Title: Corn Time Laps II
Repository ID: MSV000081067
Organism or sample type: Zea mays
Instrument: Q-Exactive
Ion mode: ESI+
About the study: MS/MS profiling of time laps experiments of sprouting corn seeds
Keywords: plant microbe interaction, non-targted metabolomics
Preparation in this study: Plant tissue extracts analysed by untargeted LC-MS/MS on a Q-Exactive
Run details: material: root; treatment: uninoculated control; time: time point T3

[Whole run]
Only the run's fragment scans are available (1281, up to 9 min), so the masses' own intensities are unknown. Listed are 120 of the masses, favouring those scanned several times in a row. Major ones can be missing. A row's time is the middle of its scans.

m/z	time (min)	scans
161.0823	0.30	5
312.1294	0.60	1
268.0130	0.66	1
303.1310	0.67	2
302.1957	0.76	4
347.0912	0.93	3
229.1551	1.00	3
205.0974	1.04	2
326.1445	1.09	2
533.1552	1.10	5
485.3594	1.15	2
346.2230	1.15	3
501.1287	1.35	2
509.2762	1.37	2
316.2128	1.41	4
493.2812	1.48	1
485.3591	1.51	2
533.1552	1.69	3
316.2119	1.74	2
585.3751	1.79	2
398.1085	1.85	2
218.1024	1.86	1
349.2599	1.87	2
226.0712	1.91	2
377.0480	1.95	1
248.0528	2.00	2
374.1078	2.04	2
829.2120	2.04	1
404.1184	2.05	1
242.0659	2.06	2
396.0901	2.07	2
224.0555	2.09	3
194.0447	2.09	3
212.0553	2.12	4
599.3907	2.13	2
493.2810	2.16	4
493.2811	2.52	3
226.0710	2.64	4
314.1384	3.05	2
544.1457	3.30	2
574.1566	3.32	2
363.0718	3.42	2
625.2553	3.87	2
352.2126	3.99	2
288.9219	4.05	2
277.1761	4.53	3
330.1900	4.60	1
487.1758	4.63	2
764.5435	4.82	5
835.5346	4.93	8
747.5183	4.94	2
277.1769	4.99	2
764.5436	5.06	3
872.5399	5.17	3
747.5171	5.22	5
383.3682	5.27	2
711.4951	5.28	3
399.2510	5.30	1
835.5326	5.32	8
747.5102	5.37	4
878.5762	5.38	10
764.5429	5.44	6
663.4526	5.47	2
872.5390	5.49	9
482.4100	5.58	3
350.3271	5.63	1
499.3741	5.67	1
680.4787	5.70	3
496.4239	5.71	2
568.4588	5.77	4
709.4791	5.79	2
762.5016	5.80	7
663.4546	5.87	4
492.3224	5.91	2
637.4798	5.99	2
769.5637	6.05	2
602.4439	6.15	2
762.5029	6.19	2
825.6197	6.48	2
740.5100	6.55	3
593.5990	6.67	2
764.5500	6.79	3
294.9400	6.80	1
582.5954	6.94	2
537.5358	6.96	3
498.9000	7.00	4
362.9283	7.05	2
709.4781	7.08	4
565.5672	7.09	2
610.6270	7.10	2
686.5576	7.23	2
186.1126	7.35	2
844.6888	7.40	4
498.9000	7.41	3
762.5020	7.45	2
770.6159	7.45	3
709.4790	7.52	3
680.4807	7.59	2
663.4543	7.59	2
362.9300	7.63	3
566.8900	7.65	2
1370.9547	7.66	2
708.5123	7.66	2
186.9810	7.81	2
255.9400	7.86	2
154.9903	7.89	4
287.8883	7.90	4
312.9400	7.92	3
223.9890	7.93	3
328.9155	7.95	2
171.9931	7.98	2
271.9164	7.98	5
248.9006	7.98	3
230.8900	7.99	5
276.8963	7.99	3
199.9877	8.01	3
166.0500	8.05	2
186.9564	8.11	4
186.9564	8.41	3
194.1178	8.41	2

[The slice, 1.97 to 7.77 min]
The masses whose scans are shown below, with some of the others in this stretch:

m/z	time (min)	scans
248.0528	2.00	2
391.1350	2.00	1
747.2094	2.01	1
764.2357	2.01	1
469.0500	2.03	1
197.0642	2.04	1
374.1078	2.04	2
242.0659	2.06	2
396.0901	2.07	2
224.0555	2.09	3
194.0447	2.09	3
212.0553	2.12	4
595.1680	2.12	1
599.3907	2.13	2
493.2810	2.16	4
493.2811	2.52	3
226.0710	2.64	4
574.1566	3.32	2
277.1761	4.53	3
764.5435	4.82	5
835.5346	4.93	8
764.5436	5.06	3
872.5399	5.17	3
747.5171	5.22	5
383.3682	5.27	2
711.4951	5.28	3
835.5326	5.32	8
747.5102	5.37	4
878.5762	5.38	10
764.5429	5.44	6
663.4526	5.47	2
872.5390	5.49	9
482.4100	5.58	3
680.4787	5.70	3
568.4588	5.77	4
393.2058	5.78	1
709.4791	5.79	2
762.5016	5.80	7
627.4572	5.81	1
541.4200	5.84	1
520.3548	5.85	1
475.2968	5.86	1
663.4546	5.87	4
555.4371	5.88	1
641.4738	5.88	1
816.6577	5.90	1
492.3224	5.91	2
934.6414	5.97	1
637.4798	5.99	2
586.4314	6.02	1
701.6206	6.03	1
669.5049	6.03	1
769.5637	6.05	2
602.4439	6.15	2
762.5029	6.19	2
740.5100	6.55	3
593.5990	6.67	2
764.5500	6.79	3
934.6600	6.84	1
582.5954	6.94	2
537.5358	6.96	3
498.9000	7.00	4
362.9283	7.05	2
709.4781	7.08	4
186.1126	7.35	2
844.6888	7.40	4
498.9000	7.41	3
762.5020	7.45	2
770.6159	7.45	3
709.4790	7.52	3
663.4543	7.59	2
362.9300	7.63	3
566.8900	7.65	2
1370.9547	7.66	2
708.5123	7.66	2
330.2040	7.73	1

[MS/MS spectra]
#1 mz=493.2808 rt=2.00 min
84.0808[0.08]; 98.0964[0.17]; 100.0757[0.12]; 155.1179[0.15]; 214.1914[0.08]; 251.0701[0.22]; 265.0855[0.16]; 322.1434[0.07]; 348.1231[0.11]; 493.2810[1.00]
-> Tentatively O=C1C2c3cc(ccc3OC2c2ccc(O)cc2)C2CC(O)=NCCCN1CCCCNCCCN2 or a related isomer (C28H36N4O4, [M+H]+). Confidence 0.50.
Assigned peaks: 84.0808 C5H10N+ | 98.0964 C6H12N+ | 100.0757 C5H10NO+ | 155.1179 C8H15N2O+ | 214.1914 C11H24N3O+ | 251.0701 C16H11O3+ | 265.0855 C17H13O3+ | 322.1434 C20H20NO3+ (loss of C8H17N3O) | 348.1231 C21H18NO4+ (loss of C7H19N3) | 493.2810 C28H37N4O4+ precursor
Candidates for C28H36N4O4 [M+H]+, with the chance of each: O=C1C2c3cc(ccc3OC2c2ccc(O)cc2)C2CC(O)=NCCCN1CCCCNCCCN2 (28%) | O=C1CC2NCCCNCCCCN(CCCN1)C(=O)C=Cc1ccc(O)c(c1)Oc1ccc2cc1 (17%) | O=C1CC2NCCCCNCCCN(CCCN1)C(=O)C1c3cc2ccc3OC1c1ccc(O)cc1 (5%) | O=C1CC2NCCCNCCCCN(CCCN1)C(=O)C1c3c(cccc32)OC1c1ccc(O)cc1 (4%) | other (46%)

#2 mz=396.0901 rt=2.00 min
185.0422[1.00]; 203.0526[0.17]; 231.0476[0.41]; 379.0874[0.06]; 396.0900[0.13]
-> Likely DIMBOA + O-Hex, COc1ccc2c(c1)OC(OC1OC(CO)C(O)C(O)C1O)C(=O)N2O or a close isomer (C15H19NO10, [M+Na]+). Confidence 0.86.
Assigned peaks: 185.0422 C6H10NaO5+ | 203.0526 C6H12NaO6+ (loss of C9H7NO4) | 231.0476 C7H12NaO7+ (loss of C8H7NO3) | 396.0900 C15H19NNaO10+ precursor

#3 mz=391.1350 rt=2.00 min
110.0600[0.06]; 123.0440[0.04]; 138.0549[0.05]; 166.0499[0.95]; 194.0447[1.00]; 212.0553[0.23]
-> Elutes with scan 2, and the two masses fit one molecule, C15H19NO10, as [M+Na]+ there and [M+NH4]+ here. Likely DIMBOA + O-Hex, COc1ccc2c(c1)OC(OC1OC(CO)C(O)C(O)C1O)C(=O)N2O or a close isomer (C15H19NO10, [M+NH4]+). Confidence 0.90.
Assigned peaks: 110.0600 C6H8NO+ | 123.0440 C7H7O2+ | 138.0549 C7H8NO2+ | 166.0499 C8H8NO3+ | 194.0447 C9H8NO4+ (loss of C6H15NO6) | 212.0553 C9H10NO5+ (loss of C6H13NO5)

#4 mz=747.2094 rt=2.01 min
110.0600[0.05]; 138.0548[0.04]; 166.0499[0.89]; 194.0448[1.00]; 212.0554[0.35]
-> Best ion formula, uncertain: C30H39N2O20+. Confidence 0.88. Likely class: Organooxygen compounds.
Assigned peaks: 110.0600 C6H8NO+ | 138.0548 C7H8NO2+ | 166.0499 C8H8NO3+ | 194.0448 C9H8NO4+ | 212.0554 C9H10NO5+

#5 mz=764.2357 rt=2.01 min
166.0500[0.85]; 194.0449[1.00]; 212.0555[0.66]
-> Tentatively DIMBOA + O-Hex, COc1ccc2c(c1)OC(OC1OC(CO)C(O)C(O)C1O)C(=O)N2O or a related isomer (C15H19NO10, [2M+NH4]+). This ion alone may not settle the call. Confidence 0.54.
Assigned peaks: 166.0500 C8H8NO3+ | 194.0449 C9H8NO4+ | 212.0555 C9H10NO5+

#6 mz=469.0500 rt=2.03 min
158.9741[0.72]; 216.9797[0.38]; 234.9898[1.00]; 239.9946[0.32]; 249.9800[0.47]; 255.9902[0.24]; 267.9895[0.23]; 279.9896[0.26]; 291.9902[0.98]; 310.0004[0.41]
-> Probably not a sample metabolite as such: iron adduct ion, FeC12H21N4O12+. Confidence 0.74.

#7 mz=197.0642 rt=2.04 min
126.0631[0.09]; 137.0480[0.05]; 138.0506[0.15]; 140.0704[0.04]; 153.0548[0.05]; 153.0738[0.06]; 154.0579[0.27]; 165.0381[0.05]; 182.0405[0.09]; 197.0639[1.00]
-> Composition C9H10NO4+; not identified further. What was isolated is the M+1 isotope of that ion.

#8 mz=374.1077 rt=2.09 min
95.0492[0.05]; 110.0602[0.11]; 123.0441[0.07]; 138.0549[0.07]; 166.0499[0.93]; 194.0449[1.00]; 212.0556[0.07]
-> Comes out with scan 2, and together they fit one molecule, C15H19NO10, as [M+Na]+ there and [M+H]+ here. Tentative: DIMBOA + O-Hex (C15H19NO10, [M+H]+), COc1ccc2c(c1)OC(OC1OC(CO)C(O)C(O)C1O)C(=O)N2O, or a close isomer.
Assigned peaks: 95.0492 C6H7O+ | 110.0602 C6H8NO+ | 138.0549 C7H8NO2+ | 166.0499 C8H8NO3+ | 194.0449 C9H8NO4+ (loss of C6H12O6) | 212.0556 C9H10NO5+ (loss of C6H10O5)

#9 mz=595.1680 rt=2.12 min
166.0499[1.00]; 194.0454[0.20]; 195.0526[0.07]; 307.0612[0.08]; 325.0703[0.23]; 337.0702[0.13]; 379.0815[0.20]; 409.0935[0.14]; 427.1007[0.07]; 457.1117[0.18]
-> Best ion formula, uncertain: C27H31O15+. This scan alone may not settle the call. Some main peaks are unassigned, so the spectrum may be mixed.

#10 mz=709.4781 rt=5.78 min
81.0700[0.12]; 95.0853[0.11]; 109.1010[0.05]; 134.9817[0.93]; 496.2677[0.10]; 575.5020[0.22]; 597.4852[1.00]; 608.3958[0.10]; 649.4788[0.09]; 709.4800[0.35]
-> Likely formula C38H71O8P ([M+Na]+, ion C38H71NaO8P+). Confidence 0.90. Likely class: Glycerophospholipids.
Assigned peaks: 81.0700 C6H9+ | 95.0853 C7H11+ | 109.1010 C8H13+ | 134.9817 CH5NaO4P+ | 709.4800 C38H71NaO8P+ precursor

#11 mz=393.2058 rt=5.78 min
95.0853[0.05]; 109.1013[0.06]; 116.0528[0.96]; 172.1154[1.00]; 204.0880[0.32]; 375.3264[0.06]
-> Likely formula C18H36N2OS3 ([M+H]+, ion C18H37N2OS3+). Confidence 0.75.
Assigned peaks: 95.0853 C7H11+ | 109.1013 C8H13+ | 116.0528 C5H10NS+ | 172.1154 C9H18NS+ | 204.0880 C9H18NS2+ (loss of C9H19NOS)
Candidates for C18H36N2OS3 [M+H]+, with the chance of each: CCCCN(CCCC)C(=O)SSC(=S)N(CCCC)CCCC (in silico) (10%) | CCCCN(CCCC)C(=S)S(=O)C(=S)N(CCCC)CCCC (in silico) (5%) | other (85%)

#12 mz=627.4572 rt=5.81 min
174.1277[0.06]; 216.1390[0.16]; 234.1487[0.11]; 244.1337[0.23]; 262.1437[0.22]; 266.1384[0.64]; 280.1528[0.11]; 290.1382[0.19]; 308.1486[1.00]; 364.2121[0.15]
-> Small ions: 174.1277 C12H16N+. Formula candidates: C34H63N2O8+ 0.35.

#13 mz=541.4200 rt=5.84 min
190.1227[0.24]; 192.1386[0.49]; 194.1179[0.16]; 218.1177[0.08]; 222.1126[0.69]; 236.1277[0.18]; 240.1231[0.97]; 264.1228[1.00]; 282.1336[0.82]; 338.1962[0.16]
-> Formula candidates: C30H57N2O6+ 0.32.

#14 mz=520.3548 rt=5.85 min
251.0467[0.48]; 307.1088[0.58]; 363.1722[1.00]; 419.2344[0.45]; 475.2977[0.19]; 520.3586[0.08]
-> [M+NH4]+ of C30H47O4P; best candidate, uncertain: bis(2,4-ditert-butylphenyl) ethyl phosphate, CCOP(=O)(Oc1ccc(C(C)(C)C)cc1C(C)(C)C)Oc1ccc(C(C)(C)C)cc1C(C)(C)C. Confidence 0.65.
Assigned peaks: 251.0467 C12H12O4P+ | 307.1088 C16H20O4P+ | 363.1722 C20H28O4P+ (loss of C10H23N) | 419.2344 C24H36O4P+ (loss of C6H15N) | 475.2977 C28H44O4P+ (loss of C2H7N) | 520.3586 C30H51NO4P+ precursor
Candidates for C30H47O4P [M+NH4]+, with the chance of each: bis(2,4-ditert-butylphenyl) ethyl phosphate, CCOP(=O)(Oc1ccc(C(C)(C)C)cc1C(C)(C)C)Oc1ccc(C(C)(C)C)cc1C(C)(C)C (65%) | other (35%)

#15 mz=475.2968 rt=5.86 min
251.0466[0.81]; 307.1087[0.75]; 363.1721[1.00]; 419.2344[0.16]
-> [M+H]+ of C28H43O4P; best candidate, uncertain: bis(2,4-ditert-butylphenyl) hydrogen phosphate, CC(C)(C)c1ccc(OP(=O)(O)Oc2ccc(C(C)(C)C)cc2C(C)(C)C)c(C(C)(C)C)c1. Confidence 0.59. Likely class: Organic phosphoric acids and derivatives.
Assigned peaks: 251.0466 C12H12O4P+ | 307.1087 C16H20O4P+ (loss of C12H24) | 363.1721 C20H28O4P+ (loss of C8H16) | 419.2344 C24H36O4P+ (loss of C4H8)
Candidates for C28H43O4P [M+H]+, with the chance of each: bis(2,4-ditert-butylphenyl) hydrogen phosphate, CC(C)(C)c1ccc(OP(=O)(O)Oc2ccc(C(C)(C)C)cc2C(C)(C)C)c(C(C)(C)C)c1 (59%) | other (41%)

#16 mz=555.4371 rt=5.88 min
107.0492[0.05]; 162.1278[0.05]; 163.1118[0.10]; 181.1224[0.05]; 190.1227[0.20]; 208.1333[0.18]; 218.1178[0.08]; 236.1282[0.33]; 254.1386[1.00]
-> Best ion formula, uncertain: C31H59N2O6+. Confidence 0.57.
Assigned peaks: 107.0492 C7H7O+ | 162.1278 C11H16N+ | 163.1118 C11H15O+ | 181.1224 C11H17O2+ | 190.1227 C12H16NO+ | 208.1333 C12H18NO2+ | 218.1178 C13H16NO2+ | 236.1282 C13H18NO3+ | 254.1386 C13H20NO4+

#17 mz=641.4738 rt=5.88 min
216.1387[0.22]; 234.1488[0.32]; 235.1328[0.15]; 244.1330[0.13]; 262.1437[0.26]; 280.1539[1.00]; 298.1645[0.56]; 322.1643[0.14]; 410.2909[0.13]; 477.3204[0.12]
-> Best ion formula, uncertain: C35H65N2O8+. Confidence 0.67.
Assigned peaks: 216.1387 C14H18NO+ | 234.1488 C14H20NO2+ | 235.1328 C14H19O3+ | 244.1330 C15H18NO2+ | 262.1437 C15H20NO3+ | 280.1539 C15H22NO4+ | 298.1645 C15H24NO5+ | 322.1643 C17H24NO5+ | 410.2909 C23H40NO5+

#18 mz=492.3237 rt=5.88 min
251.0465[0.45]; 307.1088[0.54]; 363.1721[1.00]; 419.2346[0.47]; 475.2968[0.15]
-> Appears at about the same time as scan 15, and together they fit one molecule, C28H43O4P, as [M+H]+ there and [M+NH4]+ here. [M+NH4]+ of C28H43O4P; best candidate, uncertain: bis(2,4-ditert-butylphenyl) hydrogen phosphate, CC(C)(C)c1ccc(OP(=O)(O)Oc2ccc(C(C)(C)C)cc2C(C)(C)C)c(C(C)(C)C)c1. Confidence 0.64. Likely class: Organic phosphoric acids and derivatives.
Assigned peaks: 251.0465 C12H12O4P+ | 307.1088 C16H20O4P+ (loss of C12H27N) | 363.1721 C20H28O4P+ (loss of C8H19N) | 419.2346 C24H36O4P+ (loss of C4H11N) | 475.2968 C28H44O4P+ (loss of NH3)
Candidates for C28H43O4P [M+NH4]+, with the chance of each: bis(2,4-ditert-butylphenyl) hydrogen phosphate, CC(C)(C)c1ccc(OP(=O)(O)Oc2ccc(C(C)(C)C)cc2C(C)(C)C)c(C(C)(C)C)c1 (64%) | bis(2,6-ditert-butylphenyl) hydrogen phosphate, CC(C)(C)c1cccc(C(C)(C)C)c1OP(=O)(O)Oc1c(C(C)(C)C)cccc1C(C)(C)C (4%) | bis(3,5-ditert-butylphenyl) hydrogen phosphate, CC(C)(C)c1cc(OP(=O)(O)Oc2cc(C(C)(C)C)cc(C(C)(C)C)c2)cc(C(C)(C)C)c1 (3%) | other (29%)

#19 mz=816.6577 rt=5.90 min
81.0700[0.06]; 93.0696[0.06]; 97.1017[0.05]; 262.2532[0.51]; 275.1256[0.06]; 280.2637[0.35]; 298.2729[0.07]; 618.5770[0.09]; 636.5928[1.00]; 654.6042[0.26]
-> A weak lead: HexCer 40:1;O4, C46H89NO10, [M+H]+. Confidence 0.66.
Assigned peaks: 81.0700 C6H9+ | 93.0696 C7H9+ | 97.1017 C7H13+ | 262.2532 C18H32N+ | 280.2637 C18H34NO+ | 298.2729 C18H36NO2+ | 636.5928 C40H78NO4+ (loss of C6H12O6) | 654.6042 C40H80NO5+ (loss of C6H10O5)

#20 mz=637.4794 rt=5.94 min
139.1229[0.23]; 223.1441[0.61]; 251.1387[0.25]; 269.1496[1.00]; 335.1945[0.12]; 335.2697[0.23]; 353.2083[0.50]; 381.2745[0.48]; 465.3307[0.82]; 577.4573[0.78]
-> Likely formula C36H64N2O7 ([M+H]+, ion C36H65N2O7+). This ion alone may not settle the call. Confidence 0.76.
Assigned peaks: 139.1229 C8H15N2+ | 223.1441 C12H19N2O2+ | 251.1387 C13H19N2O3+ | 269.1496 C13H21N2O4+ | 335.2697 C20H35N2O2+ | 353.2083 C18H29N2O5+ | 381.2745 C21H37N2O4+ | 465.3307 C26H45N2O5+ (loss of C10H20O2) | 577.4573 C34H61N2O5+ (loss of C2H4O2)

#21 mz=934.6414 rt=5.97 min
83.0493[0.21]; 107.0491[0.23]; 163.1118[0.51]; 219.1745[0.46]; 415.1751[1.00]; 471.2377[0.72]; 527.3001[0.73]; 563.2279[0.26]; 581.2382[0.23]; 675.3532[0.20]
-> Likely CC(C)(C)c1cc(CCC(=O)OCC(CO)(COC(=O)CCc2cc(C(C)(C)C)c(O)c(C(C)(C)C)c2)COC(=O)CCc2cc(C(C)(C)C)c(O)c(C(C)(C)C)c2)cc(C(C)(C)C)c1O (C56H84O10, [M+NH4]+). Confidence 0.75.
Assigned peaks: 83.0493 C5H7O+ | 107.0491 C7H7O+ hydroxybenzyl | 163.1118 C11H15O+ | 219.1745 C15H23O+ | 415.1751 C23H27O7+ | 471.2377 C27H35O7+ | 527.3001 C31H43O7+ | 581.2382 C32H37O10+
Candidates for C56H84O10 [M+NH4]+, with the chance of each: CC(C)(C)c1cc(CCC(=O)OCC(CO)(COC(=O)CCc2cc(C(C)(C)C)c(O)c(C(C)(C)C)c2)COC(=O)CCc2cc(C(C)(C)C)c(O)c(C(C)(C)C)c2)cc(C(C)(C)C)c1O (75%) | other (25%)

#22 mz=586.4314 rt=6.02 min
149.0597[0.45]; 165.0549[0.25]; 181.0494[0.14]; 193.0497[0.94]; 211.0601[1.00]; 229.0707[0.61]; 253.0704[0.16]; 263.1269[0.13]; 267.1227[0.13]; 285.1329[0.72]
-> Likely formula C32H56O8 ([M+NH4]+, ion C32H60NO8+). Confidence 0.73.
Assigned peaks: 149.0597 C9H9O2+ | 165.0549 C9H9O3+ | 181.0494 C9H9O4+ | 193.0497 C10H9O4+ | 211.0601 C10H11O5+ | 229.0707 C10H13O6+ | 253.0704 C12H13O6+ | 263.1269 C15H19O4+ | 267.1227 C14H19O5+ | 285.1329 C14H21O6+

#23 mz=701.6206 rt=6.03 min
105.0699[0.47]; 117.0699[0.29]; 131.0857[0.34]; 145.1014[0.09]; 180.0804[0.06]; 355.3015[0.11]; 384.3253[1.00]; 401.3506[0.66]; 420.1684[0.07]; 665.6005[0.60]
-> Tentatively CCCCCCC(O)CCCCCCCCCCC(=O)NCc1cccc(CNC(=O)CCCCCCCCCCC(O)CCCCCC)c1 or a related isomer (C44H80N2O4, [M+H]+). Confidence 0.52. Likely class: Fatty Acyls.
Assigned peaks: 105.0699 C8H9+ | 117.0699 C9H9+ | 131.0857 C10H11+ | 145.1014 C11H13+ | 180.0804 C13H10N+ | 355.3015 C25H39O+ | 384.3253 C26H42NO+ | 665.6005 C44H77N2O2+ (loss of 2 H2O)

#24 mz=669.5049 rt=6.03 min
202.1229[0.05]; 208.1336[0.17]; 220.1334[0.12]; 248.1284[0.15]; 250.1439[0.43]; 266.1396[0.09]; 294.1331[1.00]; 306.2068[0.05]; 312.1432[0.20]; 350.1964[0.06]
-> Formula candidates: C37H69N2O8+ 0.68. Under C37H69N2O8+: assigned product ions: 350.1964 C19H28NO5+, 312.1432 C15H22NO6+, 306.2068 C18H28NO3+, 294.1331 C15H20NO5+, 266.1396 C14H20NO4+, 250.1439 C14H20NO3+, 248.1284 C14H18NO3+, 220.1334 C13H18NO2+, 208.1336 C12H18NO2+, 202.1229 C13H16NO+.

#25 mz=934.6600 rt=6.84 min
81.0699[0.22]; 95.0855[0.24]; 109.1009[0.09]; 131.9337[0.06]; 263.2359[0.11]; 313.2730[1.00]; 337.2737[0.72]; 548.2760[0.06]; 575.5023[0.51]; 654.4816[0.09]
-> Small ions: 109.1009 C8H13+, 95.0855 C7H11+, 81.0699 C6H9+.

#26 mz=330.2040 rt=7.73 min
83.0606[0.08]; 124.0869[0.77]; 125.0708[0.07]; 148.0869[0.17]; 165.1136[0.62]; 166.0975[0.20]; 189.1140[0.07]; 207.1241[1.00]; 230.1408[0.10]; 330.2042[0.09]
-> Small ions: 166.0975 C8H12N3O+, 165.1136 C8H13N4+, 124.0869 C6H10N3+, 83.0606 C4H7N2+. Formula candidates: C16H24N7O+ 0.50.

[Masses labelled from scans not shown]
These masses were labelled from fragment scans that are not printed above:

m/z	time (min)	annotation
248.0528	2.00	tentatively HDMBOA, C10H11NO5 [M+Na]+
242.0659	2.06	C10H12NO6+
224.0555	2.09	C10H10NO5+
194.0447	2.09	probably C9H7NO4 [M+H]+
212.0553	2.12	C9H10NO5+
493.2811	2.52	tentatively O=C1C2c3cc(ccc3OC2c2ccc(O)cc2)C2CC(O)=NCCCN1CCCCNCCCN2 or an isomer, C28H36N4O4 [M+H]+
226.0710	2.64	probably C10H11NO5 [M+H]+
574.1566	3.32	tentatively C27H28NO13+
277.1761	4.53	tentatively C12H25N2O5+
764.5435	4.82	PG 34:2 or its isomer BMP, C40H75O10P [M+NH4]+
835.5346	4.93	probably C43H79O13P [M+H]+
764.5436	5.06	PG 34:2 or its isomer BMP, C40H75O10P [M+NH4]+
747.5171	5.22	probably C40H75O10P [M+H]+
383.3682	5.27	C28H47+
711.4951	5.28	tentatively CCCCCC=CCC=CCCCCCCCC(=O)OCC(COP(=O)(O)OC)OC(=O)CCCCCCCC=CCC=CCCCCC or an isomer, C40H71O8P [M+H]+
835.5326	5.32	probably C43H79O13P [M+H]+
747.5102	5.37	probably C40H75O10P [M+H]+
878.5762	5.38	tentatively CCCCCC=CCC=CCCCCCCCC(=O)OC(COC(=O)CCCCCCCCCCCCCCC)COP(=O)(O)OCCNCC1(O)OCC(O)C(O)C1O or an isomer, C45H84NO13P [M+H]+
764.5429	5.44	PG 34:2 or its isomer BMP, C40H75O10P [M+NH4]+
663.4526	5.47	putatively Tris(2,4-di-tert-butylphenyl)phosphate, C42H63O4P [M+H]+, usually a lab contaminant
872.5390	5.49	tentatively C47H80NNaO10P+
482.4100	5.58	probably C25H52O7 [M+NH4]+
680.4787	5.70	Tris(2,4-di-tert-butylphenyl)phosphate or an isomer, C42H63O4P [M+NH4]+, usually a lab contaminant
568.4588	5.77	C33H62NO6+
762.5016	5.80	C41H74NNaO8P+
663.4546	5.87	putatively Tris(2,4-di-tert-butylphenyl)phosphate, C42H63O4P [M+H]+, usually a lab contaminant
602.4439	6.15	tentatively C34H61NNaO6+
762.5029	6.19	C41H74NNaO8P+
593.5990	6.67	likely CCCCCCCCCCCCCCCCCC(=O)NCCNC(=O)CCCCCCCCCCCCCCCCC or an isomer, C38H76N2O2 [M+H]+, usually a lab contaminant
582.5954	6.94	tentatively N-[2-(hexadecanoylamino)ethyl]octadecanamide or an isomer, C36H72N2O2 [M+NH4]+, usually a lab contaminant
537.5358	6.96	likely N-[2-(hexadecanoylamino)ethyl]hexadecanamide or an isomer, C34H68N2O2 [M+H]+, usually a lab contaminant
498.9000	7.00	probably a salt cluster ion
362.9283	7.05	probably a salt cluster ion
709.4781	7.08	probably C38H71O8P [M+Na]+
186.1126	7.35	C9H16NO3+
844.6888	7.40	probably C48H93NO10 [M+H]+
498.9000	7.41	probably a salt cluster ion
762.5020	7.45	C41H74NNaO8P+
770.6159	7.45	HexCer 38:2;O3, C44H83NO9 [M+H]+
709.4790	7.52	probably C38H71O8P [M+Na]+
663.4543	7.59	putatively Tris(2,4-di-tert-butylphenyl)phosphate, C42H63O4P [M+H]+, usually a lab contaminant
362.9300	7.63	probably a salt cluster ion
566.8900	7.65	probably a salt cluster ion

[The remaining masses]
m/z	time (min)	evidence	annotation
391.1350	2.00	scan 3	likely DIMBOA + O-Hex or an isomer, C15H19NO10 [M+NH4]+
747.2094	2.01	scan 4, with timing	probably [2M+H]+ of the molecule that gives 391.1350 (likely DIMBOA + O-Hex or an isomer)
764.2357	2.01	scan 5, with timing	probably [2M+NH4]+ of the molecule that gives 391.1350 (likely DIMBOA + O-Hex or an isomer)
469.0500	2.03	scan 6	probably an iron adduct ion
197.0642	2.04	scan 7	perhaps an isotope peak of C9H10NO4+
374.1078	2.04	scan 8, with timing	probably [M+H]+ of the molecule that gives 391.1350 (likely DIMBOA + O-Hex or an isomer)
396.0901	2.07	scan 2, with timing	probably [M+Na]+ of the molecule that gives 391.1350 (likely DIMBOA + O-Hex or an isomer)
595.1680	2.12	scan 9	tentatively C27H31O15+ (the spectrum may be mixed)
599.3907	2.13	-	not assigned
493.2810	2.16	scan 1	tentatively O=C1C2c3cc(ccc3OC2c2ccc(O)cc2)C2CC(O)=NCCCN1CCCCNCCCN2 or an isomer, C28H36N4O4 [M+H]+
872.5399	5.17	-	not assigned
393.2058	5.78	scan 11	probably C18H36N2OS3 [M+H]+
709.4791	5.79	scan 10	probably C38H71O8P [M+Na]+
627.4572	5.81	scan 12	not assigned
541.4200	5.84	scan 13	not assigned
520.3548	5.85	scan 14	tentatively bis(2,4-ditert-butylphenyl) ethyl phosphate, C30H47O4P [M+NH4]+, usually a lab contaminant
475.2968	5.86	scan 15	tentatively bis(2,4-ditert-butylphenyl) hydrogen phosphate, C28H43O4P [M+H]+, usually a lab contaminant
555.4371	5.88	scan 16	tentatively C31H59N2O6+
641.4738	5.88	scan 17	tentatively C35H65N2O8+
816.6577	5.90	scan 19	tentatively HexCer 40:1;O4, C46H89NO10 [M+H]+
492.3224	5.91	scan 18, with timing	probably [M+NH4]+ of the molecule that gives 475.2968 (C28H43O4P), usually a lab contaminant
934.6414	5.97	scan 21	likely CC(C)(C)c1cc(CCC(=O)OCC(CO)(COC(=O)CCc2cc(C(C)(C)C)c(O)c(C(C)(C)C)c2)COC(=O)CCc2cc(C(C)(C)C)c(O)c(C(C)(C)C)c2)cc(C(C)(C)C)c1O, C56H84O10 [M+NH4]+, usually a lab contaminant
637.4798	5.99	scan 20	probably C36H64N2O7 [M+H]+
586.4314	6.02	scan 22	probably C32H56O8 [M+NH4]+
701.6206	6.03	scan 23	tentatively CCCCCCC(O)CCCCCCCCCCC(=O)NCc1cccc(CNC(=O)CCCCCCCCCCC(O)CCCCCC)c1 or an isomer, C44H80N2O4 [M+H]+, usually a lab contaminant
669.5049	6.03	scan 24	not assigned
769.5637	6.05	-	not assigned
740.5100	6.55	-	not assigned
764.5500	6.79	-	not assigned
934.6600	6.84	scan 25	not assigned
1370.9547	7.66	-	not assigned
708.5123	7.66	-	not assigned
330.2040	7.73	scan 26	not assigned

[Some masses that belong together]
- At 2.00 min, 5 masses probably come from one molecule, likely DIMBOA + O-Hex or an isomer (C15H19NO10): 391.1350 [M+NH4]+, 374.1078 [M+H]+, 396.0901 [M+Na]+, 747.2094 [2M+H]+ and 764.2357 [2M+NH4]+.
- At 5.86 min, 2 masses probably come from one molecule, tentatively bis(2,4-ditert-butylphenyl) hydrogen phosphate (C28H43O4P), usually a lab contaminant: 475.2968 [M+H]+ and 492.3224 [M+NH4]+.